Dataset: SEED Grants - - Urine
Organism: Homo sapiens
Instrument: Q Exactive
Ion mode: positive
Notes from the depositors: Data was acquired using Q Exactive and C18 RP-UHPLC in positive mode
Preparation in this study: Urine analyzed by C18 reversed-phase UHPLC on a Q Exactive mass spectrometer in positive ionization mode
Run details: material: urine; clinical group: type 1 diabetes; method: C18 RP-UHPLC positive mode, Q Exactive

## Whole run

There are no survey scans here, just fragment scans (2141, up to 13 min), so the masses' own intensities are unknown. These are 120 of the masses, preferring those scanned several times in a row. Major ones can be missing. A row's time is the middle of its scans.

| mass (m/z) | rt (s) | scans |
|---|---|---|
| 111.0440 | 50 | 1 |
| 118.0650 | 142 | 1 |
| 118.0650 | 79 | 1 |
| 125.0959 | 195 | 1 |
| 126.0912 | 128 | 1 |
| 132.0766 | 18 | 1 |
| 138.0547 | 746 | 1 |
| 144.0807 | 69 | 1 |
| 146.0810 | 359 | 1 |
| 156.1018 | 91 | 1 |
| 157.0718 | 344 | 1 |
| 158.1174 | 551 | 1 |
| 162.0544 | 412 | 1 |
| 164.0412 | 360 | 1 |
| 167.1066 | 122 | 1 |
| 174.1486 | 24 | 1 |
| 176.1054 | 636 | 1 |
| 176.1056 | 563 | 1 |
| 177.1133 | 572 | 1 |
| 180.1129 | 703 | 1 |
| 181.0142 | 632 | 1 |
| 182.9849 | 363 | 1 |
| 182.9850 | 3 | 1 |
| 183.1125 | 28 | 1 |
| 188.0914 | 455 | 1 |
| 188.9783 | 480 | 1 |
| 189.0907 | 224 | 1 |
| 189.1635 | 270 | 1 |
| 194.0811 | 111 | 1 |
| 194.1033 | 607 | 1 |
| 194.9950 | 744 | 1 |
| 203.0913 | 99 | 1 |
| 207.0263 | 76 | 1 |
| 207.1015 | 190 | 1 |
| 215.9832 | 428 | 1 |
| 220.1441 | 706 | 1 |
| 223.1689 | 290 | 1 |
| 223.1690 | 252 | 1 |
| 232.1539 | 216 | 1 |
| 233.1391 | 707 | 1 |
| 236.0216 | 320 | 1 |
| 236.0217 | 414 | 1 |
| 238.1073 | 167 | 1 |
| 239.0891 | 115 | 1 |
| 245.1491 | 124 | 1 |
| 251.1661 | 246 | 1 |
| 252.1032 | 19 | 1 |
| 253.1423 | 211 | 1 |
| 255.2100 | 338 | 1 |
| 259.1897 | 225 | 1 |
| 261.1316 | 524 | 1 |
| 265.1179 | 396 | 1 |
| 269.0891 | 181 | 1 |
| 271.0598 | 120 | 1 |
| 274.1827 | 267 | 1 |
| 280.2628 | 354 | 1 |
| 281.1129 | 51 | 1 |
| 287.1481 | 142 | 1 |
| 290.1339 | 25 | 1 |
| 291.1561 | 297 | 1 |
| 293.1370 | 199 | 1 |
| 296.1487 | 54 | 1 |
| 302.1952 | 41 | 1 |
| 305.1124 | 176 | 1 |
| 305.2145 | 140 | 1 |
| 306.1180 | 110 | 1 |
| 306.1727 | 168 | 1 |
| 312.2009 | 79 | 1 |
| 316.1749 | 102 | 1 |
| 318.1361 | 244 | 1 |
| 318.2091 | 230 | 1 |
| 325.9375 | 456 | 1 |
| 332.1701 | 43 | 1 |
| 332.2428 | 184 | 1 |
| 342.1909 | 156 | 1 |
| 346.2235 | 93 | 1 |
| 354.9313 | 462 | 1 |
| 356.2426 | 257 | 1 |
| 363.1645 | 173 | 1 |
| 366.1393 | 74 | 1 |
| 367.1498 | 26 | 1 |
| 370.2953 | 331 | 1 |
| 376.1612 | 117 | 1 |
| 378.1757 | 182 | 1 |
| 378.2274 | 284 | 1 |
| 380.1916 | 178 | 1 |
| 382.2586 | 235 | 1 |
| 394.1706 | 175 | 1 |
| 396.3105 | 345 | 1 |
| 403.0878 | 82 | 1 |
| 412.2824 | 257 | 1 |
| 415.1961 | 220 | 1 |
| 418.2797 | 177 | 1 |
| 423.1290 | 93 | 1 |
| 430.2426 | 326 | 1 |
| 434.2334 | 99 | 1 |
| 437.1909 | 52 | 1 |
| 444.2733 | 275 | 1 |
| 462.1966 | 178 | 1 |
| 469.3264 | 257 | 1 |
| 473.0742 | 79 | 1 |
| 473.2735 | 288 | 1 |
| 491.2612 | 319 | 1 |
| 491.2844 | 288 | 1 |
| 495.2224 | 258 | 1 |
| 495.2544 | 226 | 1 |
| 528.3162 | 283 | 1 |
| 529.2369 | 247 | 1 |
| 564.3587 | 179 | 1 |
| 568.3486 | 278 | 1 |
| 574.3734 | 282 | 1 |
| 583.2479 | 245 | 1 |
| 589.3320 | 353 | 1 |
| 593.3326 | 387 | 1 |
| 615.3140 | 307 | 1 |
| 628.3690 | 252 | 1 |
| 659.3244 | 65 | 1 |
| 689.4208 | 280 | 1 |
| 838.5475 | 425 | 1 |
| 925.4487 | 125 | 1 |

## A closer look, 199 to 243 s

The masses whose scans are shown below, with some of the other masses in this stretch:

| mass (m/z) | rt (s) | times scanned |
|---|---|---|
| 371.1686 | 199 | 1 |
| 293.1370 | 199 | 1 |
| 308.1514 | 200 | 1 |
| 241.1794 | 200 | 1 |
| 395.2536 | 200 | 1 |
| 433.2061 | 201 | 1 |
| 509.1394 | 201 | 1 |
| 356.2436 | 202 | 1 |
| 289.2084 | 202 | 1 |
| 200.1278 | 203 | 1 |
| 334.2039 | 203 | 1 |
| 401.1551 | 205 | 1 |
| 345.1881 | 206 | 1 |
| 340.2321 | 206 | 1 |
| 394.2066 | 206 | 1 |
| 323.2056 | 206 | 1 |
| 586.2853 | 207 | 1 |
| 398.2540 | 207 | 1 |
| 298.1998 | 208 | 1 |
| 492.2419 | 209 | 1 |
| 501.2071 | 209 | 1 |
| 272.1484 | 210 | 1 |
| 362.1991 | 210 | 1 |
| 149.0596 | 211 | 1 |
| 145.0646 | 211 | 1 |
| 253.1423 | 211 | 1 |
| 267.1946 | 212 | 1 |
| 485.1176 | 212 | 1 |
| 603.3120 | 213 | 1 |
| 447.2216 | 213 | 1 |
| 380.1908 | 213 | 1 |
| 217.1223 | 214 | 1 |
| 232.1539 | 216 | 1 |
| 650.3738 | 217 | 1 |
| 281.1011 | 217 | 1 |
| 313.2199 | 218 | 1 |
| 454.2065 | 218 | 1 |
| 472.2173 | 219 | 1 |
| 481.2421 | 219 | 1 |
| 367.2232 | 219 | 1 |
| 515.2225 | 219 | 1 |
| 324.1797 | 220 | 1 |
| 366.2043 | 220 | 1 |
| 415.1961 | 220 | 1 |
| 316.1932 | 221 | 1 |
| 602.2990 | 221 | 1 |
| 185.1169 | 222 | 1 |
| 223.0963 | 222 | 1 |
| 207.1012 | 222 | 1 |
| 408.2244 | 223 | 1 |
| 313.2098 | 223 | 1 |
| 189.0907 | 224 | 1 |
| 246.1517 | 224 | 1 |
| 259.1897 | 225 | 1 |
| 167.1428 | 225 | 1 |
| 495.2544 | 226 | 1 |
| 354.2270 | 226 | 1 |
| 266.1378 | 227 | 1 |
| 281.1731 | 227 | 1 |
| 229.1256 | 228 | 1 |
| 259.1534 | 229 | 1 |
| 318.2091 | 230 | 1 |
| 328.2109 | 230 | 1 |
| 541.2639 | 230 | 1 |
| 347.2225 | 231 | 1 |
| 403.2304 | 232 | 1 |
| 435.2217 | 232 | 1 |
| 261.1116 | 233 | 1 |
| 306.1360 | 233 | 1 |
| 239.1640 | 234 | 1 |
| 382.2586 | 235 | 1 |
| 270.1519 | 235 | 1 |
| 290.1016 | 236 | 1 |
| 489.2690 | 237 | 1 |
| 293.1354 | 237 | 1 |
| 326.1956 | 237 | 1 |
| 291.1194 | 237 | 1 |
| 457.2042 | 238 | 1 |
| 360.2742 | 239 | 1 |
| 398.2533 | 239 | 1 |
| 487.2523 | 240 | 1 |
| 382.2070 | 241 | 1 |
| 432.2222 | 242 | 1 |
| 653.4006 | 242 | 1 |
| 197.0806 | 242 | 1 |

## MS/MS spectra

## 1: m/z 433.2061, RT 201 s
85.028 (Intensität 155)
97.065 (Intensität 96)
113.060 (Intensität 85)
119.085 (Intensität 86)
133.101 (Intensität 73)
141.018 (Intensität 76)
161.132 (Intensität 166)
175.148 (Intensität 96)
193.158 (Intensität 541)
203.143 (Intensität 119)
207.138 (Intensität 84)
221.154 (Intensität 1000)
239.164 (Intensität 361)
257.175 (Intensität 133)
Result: Ion C20H33O10+, likely [M+H]+ of C20H32O10; structure open.
Peaks: 85.028: C4H5O2+; 97.065: C6H9O+; 113.060: C6H9O2+; 119.085: C9H11+; 133.101: C10H13+; 141.018: C6H5O4+; 161.132: C12H17+; 175.148: C13H19+; 193.158: C13H21O+; 203.143: C14H19O+; 207.138: C13H19O2+; 221.154: C14H21O2+; 239.164: C14H23O3+; 257.175: C14H25O4+

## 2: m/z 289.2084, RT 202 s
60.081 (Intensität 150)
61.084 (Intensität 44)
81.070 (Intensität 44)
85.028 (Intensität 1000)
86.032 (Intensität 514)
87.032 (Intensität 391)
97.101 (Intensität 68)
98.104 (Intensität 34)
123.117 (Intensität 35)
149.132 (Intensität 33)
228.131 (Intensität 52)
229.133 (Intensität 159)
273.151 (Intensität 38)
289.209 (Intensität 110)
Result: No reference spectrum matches. Formula: undetermined. Small ions: 85.028 C4H5O2+, 60.081 C3H10N+. Often a marker: 85.028 (the acylcarnitine marker); isomers are possible.

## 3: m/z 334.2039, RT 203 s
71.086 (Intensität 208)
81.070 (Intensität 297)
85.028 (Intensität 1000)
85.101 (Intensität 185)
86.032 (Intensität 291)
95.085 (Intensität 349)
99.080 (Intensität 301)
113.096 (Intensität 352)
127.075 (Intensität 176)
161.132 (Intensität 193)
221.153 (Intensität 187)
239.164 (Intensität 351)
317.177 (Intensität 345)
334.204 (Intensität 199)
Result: The ion is best explained as C16H32NO4S+.
Peaks: 71.086: C5H11+; 81.070: C6H9+; 85.028: C4H5O2+; 85.101: C6H13+; 95.085: C7H11+; 99.080: C6H11O+; 113.096: C7H13O+; 127.075: C7H11O2+; 161.132: C12H17+; 221.153: C14H21O2+; 239.164: C14H23O3+; 317.177: C16H29O4S+; 334.204: C16H32NO4S+ (precursor)

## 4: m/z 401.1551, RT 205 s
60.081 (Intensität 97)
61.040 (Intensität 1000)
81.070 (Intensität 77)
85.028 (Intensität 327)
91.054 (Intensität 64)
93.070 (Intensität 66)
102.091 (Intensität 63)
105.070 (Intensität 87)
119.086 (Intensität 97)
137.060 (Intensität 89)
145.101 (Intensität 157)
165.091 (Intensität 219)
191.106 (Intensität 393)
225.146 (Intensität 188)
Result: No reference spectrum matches. Tentative formulas, best first: C17H25N2O9+, score 0.60. Assuming C17H25N2O9+: fragments: 191.106 C12H15O2+, 165.091 C10H13O2+, 145.101 C11H13+, 137.060 C8H9O2+, 119.086 C9H11+, 105.070 C8H9+, 102.091 C5H12NO+, 93.070 C7H9+, 91.054 C7H7+, 85.028 C4H5O2+, 81.070 C6H9+, 60.081 C3H10N+.

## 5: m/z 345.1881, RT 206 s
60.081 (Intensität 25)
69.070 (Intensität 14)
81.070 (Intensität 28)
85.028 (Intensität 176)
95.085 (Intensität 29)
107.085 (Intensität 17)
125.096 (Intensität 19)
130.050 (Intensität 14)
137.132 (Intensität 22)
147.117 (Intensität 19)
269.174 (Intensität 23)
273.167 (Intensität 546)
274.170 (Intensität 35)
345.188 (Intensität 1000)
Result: Ion C15H30NaO7+, likely [M+Na]+ of C15H30O7; structure open. Another ion of the same compound would help confirm this.
Peaks: 81.070: C6H9+; 85.028: C4H5O2+; 95.085: C7H11+; 269.174: C15H25O4+; 273.167: C12H26NaO5+; 345.188: C15H30NaO7+ (precursor)

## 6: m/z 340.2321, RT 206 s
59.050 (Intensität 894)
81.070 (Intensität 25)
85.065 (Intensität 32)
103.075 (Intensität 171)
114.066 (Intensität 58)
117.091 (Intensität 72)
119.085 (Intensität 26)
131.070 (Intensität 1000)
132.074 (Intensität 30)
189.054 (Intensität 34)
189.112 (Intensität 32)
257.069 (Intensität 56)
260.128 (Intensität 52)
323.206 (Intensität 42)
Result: Comes out with scan 5, and the two masses fit one molecule, C15H30O7, as [M+Na]+ there and [M+NH4]+ here. That would make the ion C15H34NO7+.
Possible structures for C15H30O7 [M+NH4]+ (probability): CC(O)COC(C)COC(C)COC(C)COC(C)C(=O)O (in silico) (0.17); something else (0.83)
Peaks: 59.050: C3H7O+; 103.075: C5H11O2+; 117.091: C6H13O2+; 131.070: C6H11O3+; 323.206: C15H31O7+

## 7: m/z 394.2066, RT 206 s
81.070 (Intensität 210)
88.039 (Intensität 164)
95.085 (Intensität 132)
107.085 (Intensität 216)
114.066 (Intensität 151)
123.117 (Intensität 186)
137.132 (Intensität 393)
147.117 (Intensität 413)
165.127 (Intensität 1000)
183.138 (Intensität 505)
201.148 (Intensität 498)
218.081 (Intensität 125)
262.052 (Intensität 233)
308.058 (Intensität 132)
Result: Ion C17H32NO9+, likely [M+NH4]+ of C17H28O9; structure open.
Peaks: 81.070: C6H9+; 95.085: C7H11+; 107.085: C8H11+; 123.117: C9H15+; 137.132: C10H17+; 147.117: C11H15+; 165.127: C11H17O+; 183.138: C11H19O2+; 201.148: C11H21O3+

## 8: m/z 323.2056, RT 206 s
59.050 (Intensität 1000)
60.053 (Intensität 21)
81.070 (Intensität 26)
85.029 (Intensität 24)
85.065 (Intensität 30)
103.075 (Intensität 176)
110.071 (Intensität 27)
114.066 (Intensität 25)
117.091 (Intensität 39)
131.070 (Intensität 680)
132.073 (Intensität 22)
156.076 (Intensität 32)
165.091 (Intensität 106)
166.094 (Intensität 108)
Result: Appears at about the same time as scan 5, and together they fit one molecule, C15H30O7, as [M+Na]+ there and [M+H]+ here. That would make the ion C15H31O7+.
Possible structures for C15H30O7 [M+H]+ (probability): CC(O)COC(C)COC(C)COC(C)COC(C)C(=O)O (in silico) (0.16); CC(O)COC(C)COC(C)COC(C)COCCC(=O)O (0.03); something else (0.81)
Peaks: 59.050: C3H7O+; 103.075: C5H11O2+; 131.070: C6H11O3+; 165.091: C10H13O2+

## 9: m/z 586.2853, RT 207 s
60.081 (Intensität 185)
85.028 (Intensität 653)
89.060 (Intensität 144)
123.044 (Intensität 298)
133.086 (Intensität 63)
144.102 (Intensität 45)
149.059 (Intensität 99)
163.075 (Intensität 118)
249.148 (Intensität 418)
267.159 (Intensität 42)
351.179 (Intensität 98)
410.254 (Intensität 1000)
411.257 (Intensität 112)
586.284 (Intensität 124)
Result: Tentative composition C28H44NO12+.
Peaks: 60.081: C3H10N+; 85.028: C4H5O2+; 89.060: C4H9O2+; 123.044: C7H7O2+; 133.086: C6H13O3+; 144.102: C7H14NO2+; 149.059: C9H9O2+; 163.075: C10H11O2+; 249.148: C15H21O3+; 267.159: C15H23O4+; 351.179: C19H27O6+; 410.254: C22H36NO6+; 586.284: C28H44NO12+ (precursor)

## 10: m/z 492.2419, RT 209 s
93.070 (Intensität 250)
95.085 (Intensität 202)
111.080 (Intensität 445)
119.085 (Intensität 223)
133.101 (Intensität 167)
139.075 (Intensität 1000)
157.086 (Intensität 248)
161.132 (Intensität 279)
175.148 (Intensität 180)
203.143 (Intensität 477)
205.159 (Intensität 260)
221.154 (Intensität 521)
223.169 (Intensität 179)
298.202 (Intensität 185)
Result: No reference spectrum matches. Tentative formulas, best first: C22H38NO11+, score 0.48. Small ions: 161.132 C12H17+, 157.086 C8H13O3+, 133.101 C10H13+, 119.085 C9H11+, 111.080 C7H11O+, 95.085 C7H11+, 93.070 C7H9+.

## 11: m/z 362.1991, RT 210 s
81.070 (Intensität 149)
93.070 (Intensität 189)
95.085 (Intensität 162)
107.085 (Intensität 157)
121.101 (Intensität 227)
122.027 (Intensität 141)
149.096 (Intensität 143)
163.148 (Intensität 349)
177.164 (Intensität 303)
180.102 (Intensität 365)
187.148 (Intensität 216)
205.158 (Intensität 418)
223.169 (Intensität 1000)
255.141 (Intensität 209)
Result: Ion C17H32NO5S+, likely [M+H]+ of C17H31NO5S; structure open.
Peaks: 81.070: C6H9+; 93.070: C7H9+; 95.085: C7H11+; 107.085: C8H11+; 121.101: C9H13+; 122.027: C3H8NO2S+; 149.096: C10H13O+; 163.148: C12H19+; 177.164: C13H21+; 180.102: C10H14NO2+; 187.148: C14H19+; 205.158: C14H21O+; 223.169: C14H23O2+; 255.141: C14H23O2S+

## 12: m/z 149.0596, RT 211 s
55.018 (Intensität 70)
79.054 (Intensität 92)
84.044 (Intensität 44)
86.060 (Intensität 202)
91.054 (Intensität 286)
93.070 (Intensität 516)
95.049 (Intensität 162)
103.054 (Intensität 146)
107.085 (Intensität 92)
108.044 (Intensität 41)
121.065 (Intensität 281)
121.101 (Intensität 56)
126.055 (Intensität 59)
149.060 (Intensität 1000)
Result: Ion formula C9H9O2+; adduct and structure open.
Peaks: 55.018: C3H3O+; 79.054: C6H7+; 91.054: C7H7+; 93.070: C7H9+; 95.049: C6H7O+; 103.054: C8H7+; 121.065: C8H9O+; 149.060: C9H9O2+ (precursor)

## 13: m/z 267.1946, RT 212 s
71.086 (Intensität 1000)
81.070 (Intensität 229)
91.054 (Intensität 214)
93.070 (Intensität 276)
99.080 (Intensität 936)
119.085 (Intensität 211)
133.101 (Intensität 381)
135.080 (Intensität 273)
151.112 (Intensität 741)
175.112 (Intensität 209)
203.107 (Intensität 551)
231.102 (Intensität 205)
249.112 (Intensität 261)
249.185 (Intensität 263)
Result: Ion formula C16H27O3+; adduct and structure open.
Peaks: 71.086: C5H11+; 81.070: C6H9+; 91.054: C7H7+; 93.070: C7H9+; 99.080: C6H11O+; 119.085: C9H11+; 133.101: C10H13+; 135.080: C9H11O+; 151.112: C10H15O+; 249.185: C16H25O2+

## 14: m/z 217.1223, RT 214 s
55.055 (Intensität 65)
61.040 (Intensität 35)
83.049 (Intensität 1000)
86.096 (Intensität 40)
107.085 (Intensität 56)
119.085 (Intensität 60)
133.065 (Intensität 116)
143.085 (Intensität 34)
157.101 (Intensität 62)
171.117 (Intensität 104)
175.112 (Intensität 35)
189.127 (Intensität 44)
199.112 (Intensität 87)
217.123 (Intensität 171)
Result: Ion formula C14H17O2+; adduct and structure open.
Peaks: 55.055: C4H7+; 83.049: C5H7O+; 107.085: C8H11+; 119.085: C9H11+; 133.065: C9H9O+; 157.101: C12H13+; 171.117: C13H15+; 189.127: C13H17O+; 199.112: C14H15O+; 217.123: C14H17O2+ (precursor)

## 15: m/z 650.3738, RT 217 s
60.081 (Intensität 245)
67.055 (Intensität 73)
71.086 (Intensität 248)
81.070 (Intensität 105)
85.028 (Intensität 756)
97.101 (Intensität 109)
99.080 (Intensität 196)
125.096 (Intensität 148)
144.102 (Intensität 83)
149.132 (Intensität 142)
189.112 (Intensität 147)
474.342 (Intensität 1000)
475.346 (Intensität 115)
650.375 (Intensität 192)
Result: Ion C31H56NO13+, likely [M+H]+ of C31H55NO13; structure open.
Peaks: 60.081: C3H10N+; 67.055: C5H7+; 71.086: C5H11+; 81.070: C6H9+; 85.028: C4H5O2+; 97.101: C7H13+; 99.080: C6H11O+; 125.096: C8H13O+; 144.102: C7H14NO2+; 149.132: C11H17+; 189.112: C9H17O4+; 474.342: C25H48NO7+; 650.375: C31H56NO13+ (precursor)

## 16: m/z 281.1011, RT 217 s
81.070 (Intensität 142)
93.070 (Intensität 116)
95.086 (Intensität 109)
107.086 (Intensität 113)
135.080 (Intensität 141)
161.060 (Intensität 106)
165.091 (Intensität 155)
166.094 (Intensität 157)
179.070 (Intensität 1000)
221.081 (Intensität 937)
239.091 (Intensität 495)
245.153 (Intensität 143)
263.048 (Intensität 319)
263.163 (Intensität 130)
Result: Ion formula C14H17O6+; adduct and structure open.
Peaks: 81.070: C6H9+; 93.070: C7H9+; 95.086: C7H11+; 107.086: C8H11+; 135.080: C9H11O+; 161.060: C10H9O2+; 165.091: C10H13O2+; 179.070: C10H11O3+; 221.081: C12H13O4+; 239.091: C12H15O5+

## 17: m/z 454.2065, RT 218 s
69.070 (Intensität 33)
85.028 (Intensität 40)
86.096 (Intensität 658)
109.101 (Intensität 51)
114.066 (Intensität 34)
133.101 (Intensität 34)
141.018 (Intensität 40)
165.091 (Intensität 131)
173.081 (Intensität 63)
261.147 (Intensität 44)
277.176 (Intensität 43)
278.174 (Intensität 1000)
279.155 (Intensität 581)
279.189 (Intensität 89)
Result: Ion C22H32NO9+, likely [M+H]+ of C22H31NO9; structure open. Class: Organooxygen compounds.
Possible structures for C22H31NO9 [M+H]+ (probability): O=C(O)C1OC(Oc2cc(CCCCC(=O)N3CCCCC3)ccc2O)C(O)C(O)C1O (in silico) (0.09); O=C(O)C1OC(Oc2ccc(CCCCC(=O)N3CCCCC3)cc2O)C(O)C(O)C1O (in silico) (0.07); something else (0.84)
Peaks: 86.096: C5H12N+; 109.101: C8H13+; 141.018: C6H5O4+; 165.091: C10H13O2+; 173.081: C8H13O4+; 278.174: C16H24NO3+

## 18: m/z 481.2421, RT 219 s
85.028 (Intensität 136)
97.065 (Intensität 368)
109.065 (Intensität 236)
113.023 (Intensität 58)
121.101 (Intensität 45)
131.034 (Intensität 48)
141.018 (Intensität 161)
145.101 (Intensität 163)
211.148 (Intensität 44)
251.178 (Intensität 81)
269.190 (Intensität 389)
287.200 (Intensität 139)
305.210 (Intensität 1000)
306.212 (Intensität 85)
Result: Ion C25H37O9+, likely [M+H]+ of C25H36O9; structure open. Class: Steroids and steroid derivatives.
Peaks: 85.028: C4H5O2+; 97.065: C6H9O+; 109.065: C7H9O+; 113.023: C5H5O3+; 121.101: C9H13+; 131.034: C5H7O4+; 141.018: C6H5O4+; 145.101: C11H13+; 211.148: C16H19+; 251.178: C19H23+; 269.190: C19H25O+; 287.200: C19H27O2+; 305.210: C19H29O3+

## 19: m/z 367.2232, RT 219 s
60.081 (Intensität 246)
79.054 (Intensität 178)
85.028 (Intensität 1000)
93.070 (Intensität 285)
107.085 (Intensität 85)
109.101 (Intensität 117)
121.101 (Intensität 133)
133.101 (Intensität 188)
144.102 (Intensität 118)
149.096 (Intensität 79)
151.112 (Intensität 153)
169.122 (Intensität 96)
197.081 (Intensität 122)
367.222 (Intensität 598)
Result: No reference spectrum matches. Tentative formulas, best first: C19H31N2O5+, score 0.20. Small ions: 169.122 C10H17O2+, 151.112 C10H15O+, 149.096 C10H13O+, 144.102 C7H14NO2+, 133.101 C10H13+, 121.101 C9H13+, 109.101 C8H13+, 107.085 C8H11+, 93.070 C7H9+, 85.028 C4H5O2+, 79.054 C6H7+, 60.081 C3H10N+. Often a marker: 85.028 (the acylcarnitine marker); isomers are possible.

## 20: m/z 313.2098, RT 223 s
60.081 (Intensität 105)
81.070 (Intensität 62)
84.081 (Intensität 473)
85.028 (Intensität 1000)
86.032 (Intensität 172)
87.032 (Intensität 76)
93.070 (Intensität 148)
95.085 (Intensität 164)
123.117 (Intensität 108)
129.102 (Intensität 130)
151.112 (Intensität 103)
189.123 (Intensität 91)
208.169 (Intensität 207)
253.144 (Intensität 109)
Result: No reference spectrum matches. Formula: undetermined. Small ions: 129.102 C6H13N2O+, 95.085 C7H11+, 93.070 C7H9+, 85.028 C4H5O2+, 84.081 C5H10N+, 81.070 C6H9+, 60.081 C3H10N+. Often a marker: 85.028 (the acylcarnitine marker), 84.081 (lysine or pipecolate immonium); isomers are possible.

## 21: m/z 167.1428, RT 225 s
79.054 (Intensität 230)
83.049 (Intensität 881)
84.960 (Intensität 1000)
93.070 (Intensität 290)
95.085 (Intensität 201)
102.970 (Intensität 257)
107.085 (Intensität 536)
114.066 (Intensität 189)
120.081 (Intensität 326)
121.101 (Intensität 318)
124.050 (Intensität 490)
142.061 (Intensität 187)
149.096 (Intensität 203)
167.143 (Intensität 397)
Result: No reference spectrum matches. Formula: undetermined. Neutral losses: C2H6O to 121.101. Small ions: 121.101 C9H13+, 107.085 C8H11+, 95.085 C7H11+, 93.070 C7H9+, 83.049 C5H7O+, 79.054 C6H7+.

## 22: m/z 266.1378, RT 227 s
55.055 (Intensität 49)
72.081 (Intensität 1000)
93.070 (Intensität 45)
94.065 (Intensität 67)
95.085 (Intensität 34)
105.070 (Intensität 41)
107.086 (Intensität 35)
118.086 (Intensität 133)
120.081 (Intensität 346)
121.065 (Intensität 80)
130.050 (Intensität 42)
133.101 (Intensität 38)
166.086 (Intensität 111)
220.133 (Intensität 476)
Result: Ion formula C14H20NO4+; adduct and structure open. Class: Carboxylic acids and derivatives.
Peaks: 55.055: C4H7+; 72.081: C4H10N+; 93.070: C7H9+; 94.065: C6H8N+; 105.070: C8H9+; 118.086: C5H12NO2+; 120.081: C8H10N+; 121.065: C8H9O+; 130.050: C5H8NO3+; 166.086: C9H12NO2+; 220.133: C13H18NO2+

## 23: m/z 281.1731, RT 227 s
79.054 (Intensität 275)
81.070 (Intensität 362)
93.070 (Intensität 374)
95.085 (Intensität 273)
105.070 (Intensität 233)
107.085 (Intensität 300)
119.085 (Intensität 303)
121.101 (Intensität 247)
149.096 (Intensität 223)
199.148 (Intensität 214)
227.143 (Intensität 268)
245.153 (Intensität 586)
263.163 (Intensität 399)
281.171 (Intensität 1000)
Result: Ion formula C16H25O4+; adduct and structure open.
Possible structures for C16H24O4 [M+H]+ (probability): CC1CCCC=CC2CC(O)CC2C(O)C=CC(=O)O1 (0.18); something else (0.82)
Peaks: 79.054: C6H7+; 81.070: C6H9+; 93.070: C7H9+; 95.085: C7H11+; 105.070: C8H9+; 107.085: C8H11+; 119.085: C9H11+; 121.101: C9H13+; 149.096: C10H13O+; 199.148: C15H19+; 227.143: C16H19O+; 245.153: C16H21O2+; 263.163: C16H23O3+; 281.171: C16H25O4+ (precursor)

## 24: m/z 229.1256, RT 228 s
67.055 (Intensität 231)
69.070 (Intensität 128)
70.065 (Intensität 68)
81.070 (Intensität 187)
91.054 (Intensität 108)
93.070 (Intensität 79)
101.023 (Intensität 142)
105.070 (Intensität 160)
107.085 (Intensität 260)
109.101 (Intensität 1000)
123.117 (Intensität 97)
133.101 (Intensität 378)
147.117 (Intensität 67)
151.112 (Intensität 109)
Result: Ion formula C12H21O2S+; adduct and structure open.
Peaks: 67.055: C5H7+; 69.070: C5H9+; 81.070: C6H9+; 91.054: C7H7+; 93.070: C7H9+; 105.070: C8H9+; 107.085: C8H11+; 109.101: C8H13+; 123.117: C9H15+; 133.101: C10H13+; 147.117: C11H15+; 151.112: C10H15O+

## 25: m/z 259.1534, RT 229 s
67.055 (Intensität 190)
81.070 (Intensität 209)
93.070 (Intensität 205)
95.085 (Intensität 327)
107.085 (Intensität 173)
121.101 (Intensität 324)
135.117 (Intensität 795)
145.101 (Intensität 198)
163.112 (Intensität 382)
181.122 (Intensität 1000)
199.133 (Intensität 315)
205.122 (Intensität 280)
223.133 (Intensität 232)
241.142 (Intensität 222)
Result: Ion C13H23O5+, likely [M+H]+ of C13H22O5; structure open.
Possible structures for C13H22O5 [M+H]+ (probability): 7-[(2R,5R)-5-(carboxymethyl)oxolan-2-yl]heptanoic acid, O=C(O)CCCCCCC1CCC(CC(=O)O)O1 (0.38); something else (0.62)
Peaks: 67.055: C5H7+; 81.070: C6H9+; 93.070: C7H9+; 95.085: C7H11+; 107.085: C8H11+; 121.101: C9H13+; 135.117: C10H15+; 145.101: C11H13+; 163.112: C11H15O+; 181.122: C11H17O2+; 199.133: C11H19O3+; 205.122: C13H17O2+; 223.133: C13H19O3+; 241.142: C13H21O4+

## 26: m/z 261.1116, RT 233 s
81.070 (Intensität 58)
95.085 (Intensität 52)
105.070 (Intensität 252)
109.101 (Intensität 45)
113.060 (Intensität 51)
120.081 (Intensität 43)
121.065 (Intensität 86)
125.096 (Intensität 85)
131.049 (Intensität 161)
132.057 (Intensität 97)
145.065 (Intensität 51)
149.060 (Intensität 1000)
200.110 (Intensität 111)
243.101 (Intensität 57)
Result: Ion formula C15H17O4+; adduct and structure open. Class: Prenol lipids.
Peaks: 81.070: C6H9+; 95.085: C7H11+; 105.070: C8H9+; 109.101: C8H13+; 113.060: C6H9O2+; 121.065: C8H9O+; 125.096: C8H13O+; 131.049: C9H7O+; 145.065: C10H9O+; 149.060: C9H9O2+; 243.101: C15H15O3+

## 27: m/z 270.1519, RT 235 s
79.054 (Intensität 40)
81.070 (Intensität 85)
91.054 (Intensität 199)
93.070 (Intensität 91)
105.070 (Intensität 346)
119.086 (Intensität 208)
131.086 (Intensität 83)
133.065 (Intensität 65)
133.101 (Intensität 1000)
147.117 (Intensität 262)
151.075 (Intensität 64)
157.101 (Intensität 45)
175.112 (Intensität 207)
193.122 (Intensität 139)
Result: Tentative composition C14H24NO2S+. Another ion of the same compound would help confirm this.
Peaks: 79.054: C6H7+; 81.070: C6H9+; 91.054: C7H7+; 93.070: C7H9+; 105.070: C8H9+; 119.086: C9H11+; 131.086: C10H11+; 133.065: C9H9O+; 133.101: C10H13+; 147.117: C11H15+; 151.075: C9H11O2+; 157.101: C12H13+; 175.112: C12H15O+; 193.122: C12H17O2+

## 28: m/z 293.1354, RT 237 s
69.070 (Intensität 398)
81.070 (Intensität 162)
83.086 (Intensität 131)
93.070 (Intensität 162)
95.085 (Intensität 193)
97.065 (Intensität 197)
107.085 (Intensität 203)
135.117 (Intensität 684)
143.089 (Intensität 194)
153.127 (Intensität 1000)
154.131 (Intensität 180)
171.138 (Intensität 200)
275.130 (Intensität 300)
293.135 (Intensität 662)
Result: Ion formula C14H22NaO5+; adduct and structure open. Another ion of the same compound would help confirm this.
Peaks: 69.070: C5H9+; 81.070: C6H9+; 83.086: C6H11+; 93.070: C7H9+; 95.085: C7H11+; 97.065: C6H9O+; 107.085: C8H11+; 135.117: C10H15+; 153.127: C10H17O+; 171.138: C10H19O2+; 293.135: C14H22NaO5+ (precursor)

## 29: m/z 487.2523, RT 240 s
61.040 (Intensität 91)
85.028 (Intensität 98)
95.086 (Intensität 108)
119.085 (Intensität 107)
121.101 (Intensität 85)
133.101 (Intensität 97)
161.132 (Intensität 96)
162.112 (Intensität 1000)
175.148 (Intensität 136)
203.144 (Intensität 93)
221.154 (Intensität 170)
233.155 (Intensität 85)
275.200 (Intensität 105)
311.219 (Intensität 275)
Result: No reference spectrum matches. Formula: undetermined. Small ions: 162.112 C7H16NO3+, 161.132 C12H17+, 133.101 C10H13+, 121.101 C9H13+, 119.085 C9H11+, 95.086 C7H11+, 85.028 C4H5O2+.

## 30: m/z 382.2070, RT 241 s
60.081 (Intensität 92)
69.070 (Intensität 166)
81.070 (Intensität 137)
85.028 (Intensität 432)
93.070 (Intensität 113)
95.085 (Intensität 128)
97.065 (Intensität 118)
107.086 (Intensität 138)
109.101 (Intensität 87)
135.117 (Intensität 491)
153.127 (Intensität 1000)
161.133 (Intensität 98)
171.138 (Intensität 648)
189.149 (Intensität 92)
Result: Ion C16H32NO9+, likely [M+NH4]+ of C16H28O9; structure open.
Peaks: 69.070: C5H9+; 81.070: C6H9+; 85.028: C4H5O2+; 93.070: C7H9+; 95.085: C7H11+; 97.065: C6H9O+; 107.086: C8H11+; 109.101: C8H13+; 135.117: C10H15+; 153.127: C10H17O+; 161.133: C12H17+; 171.138: C10H19O2+; 189.149: C10H21O3+

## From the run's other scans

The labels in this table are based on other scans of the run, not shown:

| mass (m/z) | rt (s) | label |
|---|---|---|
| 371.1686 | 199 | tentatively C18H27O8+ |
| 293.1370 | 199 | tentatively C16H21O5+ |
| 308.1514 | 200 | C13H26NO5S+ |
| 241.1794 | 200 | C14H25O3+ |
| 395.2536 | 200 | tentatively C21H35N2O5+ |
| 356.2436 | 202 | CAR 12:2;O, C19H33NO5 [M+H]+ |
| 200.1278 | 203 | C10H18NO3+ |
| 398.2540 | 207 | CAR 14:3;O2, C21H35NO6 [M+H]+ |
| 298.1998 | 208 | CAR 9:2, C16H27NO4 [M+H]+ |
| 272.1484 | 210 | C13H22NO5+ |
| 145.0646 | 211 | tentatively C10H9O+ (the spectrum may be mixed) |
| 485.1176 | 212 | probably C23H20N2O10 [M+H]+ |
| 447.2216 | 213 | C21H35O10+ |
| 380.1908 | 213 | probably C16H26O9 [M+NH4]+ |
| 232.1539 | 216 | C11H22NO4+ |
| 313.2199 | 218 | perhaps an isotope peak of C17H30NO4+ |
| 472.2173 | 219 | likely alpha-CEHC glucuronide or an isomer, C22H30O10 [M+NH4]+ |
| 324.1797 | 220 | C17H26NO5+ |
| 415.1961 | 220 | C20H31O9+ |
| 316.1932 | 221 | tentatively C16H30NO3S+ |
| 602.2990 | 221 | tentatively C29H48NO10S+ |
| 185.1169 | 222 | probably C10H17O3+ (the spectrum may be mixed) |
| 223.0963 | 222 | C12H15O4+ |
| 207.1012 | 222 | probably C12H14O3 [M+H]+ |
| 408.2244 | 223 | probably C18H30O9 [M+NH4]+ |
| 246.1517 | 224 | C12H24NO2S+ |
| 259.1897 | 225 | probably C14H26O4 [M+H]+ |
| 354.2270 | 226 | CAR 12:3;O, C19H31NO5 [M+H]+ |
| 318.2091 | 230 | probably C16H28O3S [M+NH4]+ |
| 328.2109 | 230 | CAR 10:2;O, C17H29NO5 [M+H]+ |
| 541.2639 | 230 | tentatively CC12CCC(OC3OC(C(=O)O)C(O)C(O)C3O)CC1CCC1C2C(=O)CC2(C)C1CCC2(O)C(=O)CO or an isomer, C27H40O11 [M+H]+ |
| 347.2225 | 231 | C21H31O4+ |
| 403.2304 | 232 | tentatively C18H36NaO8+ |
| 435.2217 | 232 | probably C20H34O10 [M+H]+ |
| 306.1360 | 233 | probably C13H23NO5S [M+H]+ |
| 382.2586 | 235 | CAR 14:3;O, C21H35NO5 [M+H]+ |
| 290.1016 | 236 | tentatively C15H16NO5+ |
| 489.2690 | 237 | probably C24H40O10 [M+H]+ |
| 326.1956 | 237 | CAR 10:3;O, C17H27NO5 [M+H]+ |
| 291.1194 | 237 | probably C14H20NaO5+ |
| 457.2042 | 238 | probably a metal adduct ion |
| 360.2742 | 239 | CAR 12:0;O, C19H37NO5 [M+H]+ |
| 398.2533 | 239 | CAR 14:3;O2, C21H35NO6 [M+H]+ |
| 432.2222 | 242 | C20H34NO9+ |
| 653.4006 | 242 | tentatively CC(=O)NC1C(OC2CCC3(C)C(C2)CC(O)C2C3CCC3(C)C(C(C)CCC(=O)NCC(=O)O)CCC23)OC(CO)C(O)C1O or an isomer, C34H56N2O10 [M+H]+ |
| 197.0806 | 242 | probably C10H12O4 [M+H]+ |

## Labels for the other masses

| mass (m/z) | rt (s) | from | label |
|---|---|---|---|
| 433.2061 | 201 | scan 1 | probably C20H32O10 [M+H]+ |
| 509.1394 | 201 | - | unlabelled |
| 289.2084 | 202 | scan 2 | unlabelled |
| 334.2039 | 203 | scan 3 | C16H32NO4S+ |
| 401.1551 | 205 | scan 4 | unlabelled |
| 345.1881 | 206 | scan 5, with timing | probably [M+Na]+ of the molecule that gives 323.2056 (C15H30O7) |
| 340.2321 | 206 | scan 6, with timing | probably [M+NH4]+ of the molecule that gives 323.2056 (C15H30O7) |
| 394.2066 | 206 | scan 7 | probably C17H28O9 [M+NH4]+ |
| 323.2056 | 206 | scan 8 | probably C15H30O7 [M+H]+ |
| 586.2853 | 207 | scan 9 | tentatively C28H44NO12+ |
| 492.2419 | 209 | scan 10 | unlabelled |
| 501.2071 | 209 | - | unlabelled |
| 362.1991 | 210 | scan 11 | probably C17H31NO5S [M+H]+ |
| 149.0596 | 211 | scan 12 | C9H9O2+ |
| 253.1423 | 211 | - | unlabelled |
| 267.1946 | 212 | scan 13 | C16H27O3+ |
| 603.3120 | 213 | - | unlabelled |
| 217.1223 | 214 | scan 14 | C14H17O2+ |
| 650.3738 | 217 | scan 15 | probably C31H55NO13 [M+H]+ |
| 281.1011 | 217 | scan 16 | C14H17O6+ |
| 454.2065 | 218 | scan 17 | probably C22H31NO9 [M+H]+ |
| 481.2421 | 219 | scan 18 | probably C25H36O9 [M+H]+ |
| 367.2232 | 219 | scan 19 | unlabelled |
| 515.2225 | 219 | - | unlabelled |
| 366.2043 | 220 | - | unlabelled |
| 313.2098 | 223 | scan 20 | unlabelled |
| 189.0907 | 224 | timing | probably [M+H-H2O]+ of the molecule that gives 207.1012 (C12H14O3) |
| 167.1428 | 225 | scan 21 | unlabelled |
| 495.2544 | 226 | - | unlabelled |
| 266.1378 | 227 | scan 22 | C14H20NO4+ |
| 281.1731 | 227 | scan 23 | C16H25O4+ |
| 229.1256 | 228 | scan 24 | C12H21O2S+ |
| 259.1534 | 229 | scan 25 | probably C13H22O5 [M+H]+ |
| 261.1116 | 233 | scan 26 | C15H17O4+ |
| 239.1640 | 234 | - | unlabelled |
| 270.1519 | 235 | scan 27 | tentatively C14H24NO2S+ |
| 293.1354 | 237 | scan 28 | probably C14H22NaO5+ |
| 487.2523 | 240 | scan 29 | unlabelled |
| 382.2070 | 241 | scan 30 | probably C16H28O9 [M+NH4]+ |

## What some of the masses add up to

- At 206 s, 3 masses probably come from one molecule, C15H30O7: 323.2056 [M+H]+, 345.1881 [M+Na]+ and 340.2321 [M+NH4]+.
- At 222 s, 2 masses probably come from one molecule, C12H14O3: 207.1012 [M+H]+ and 189.0907 [M+H-H2O]+.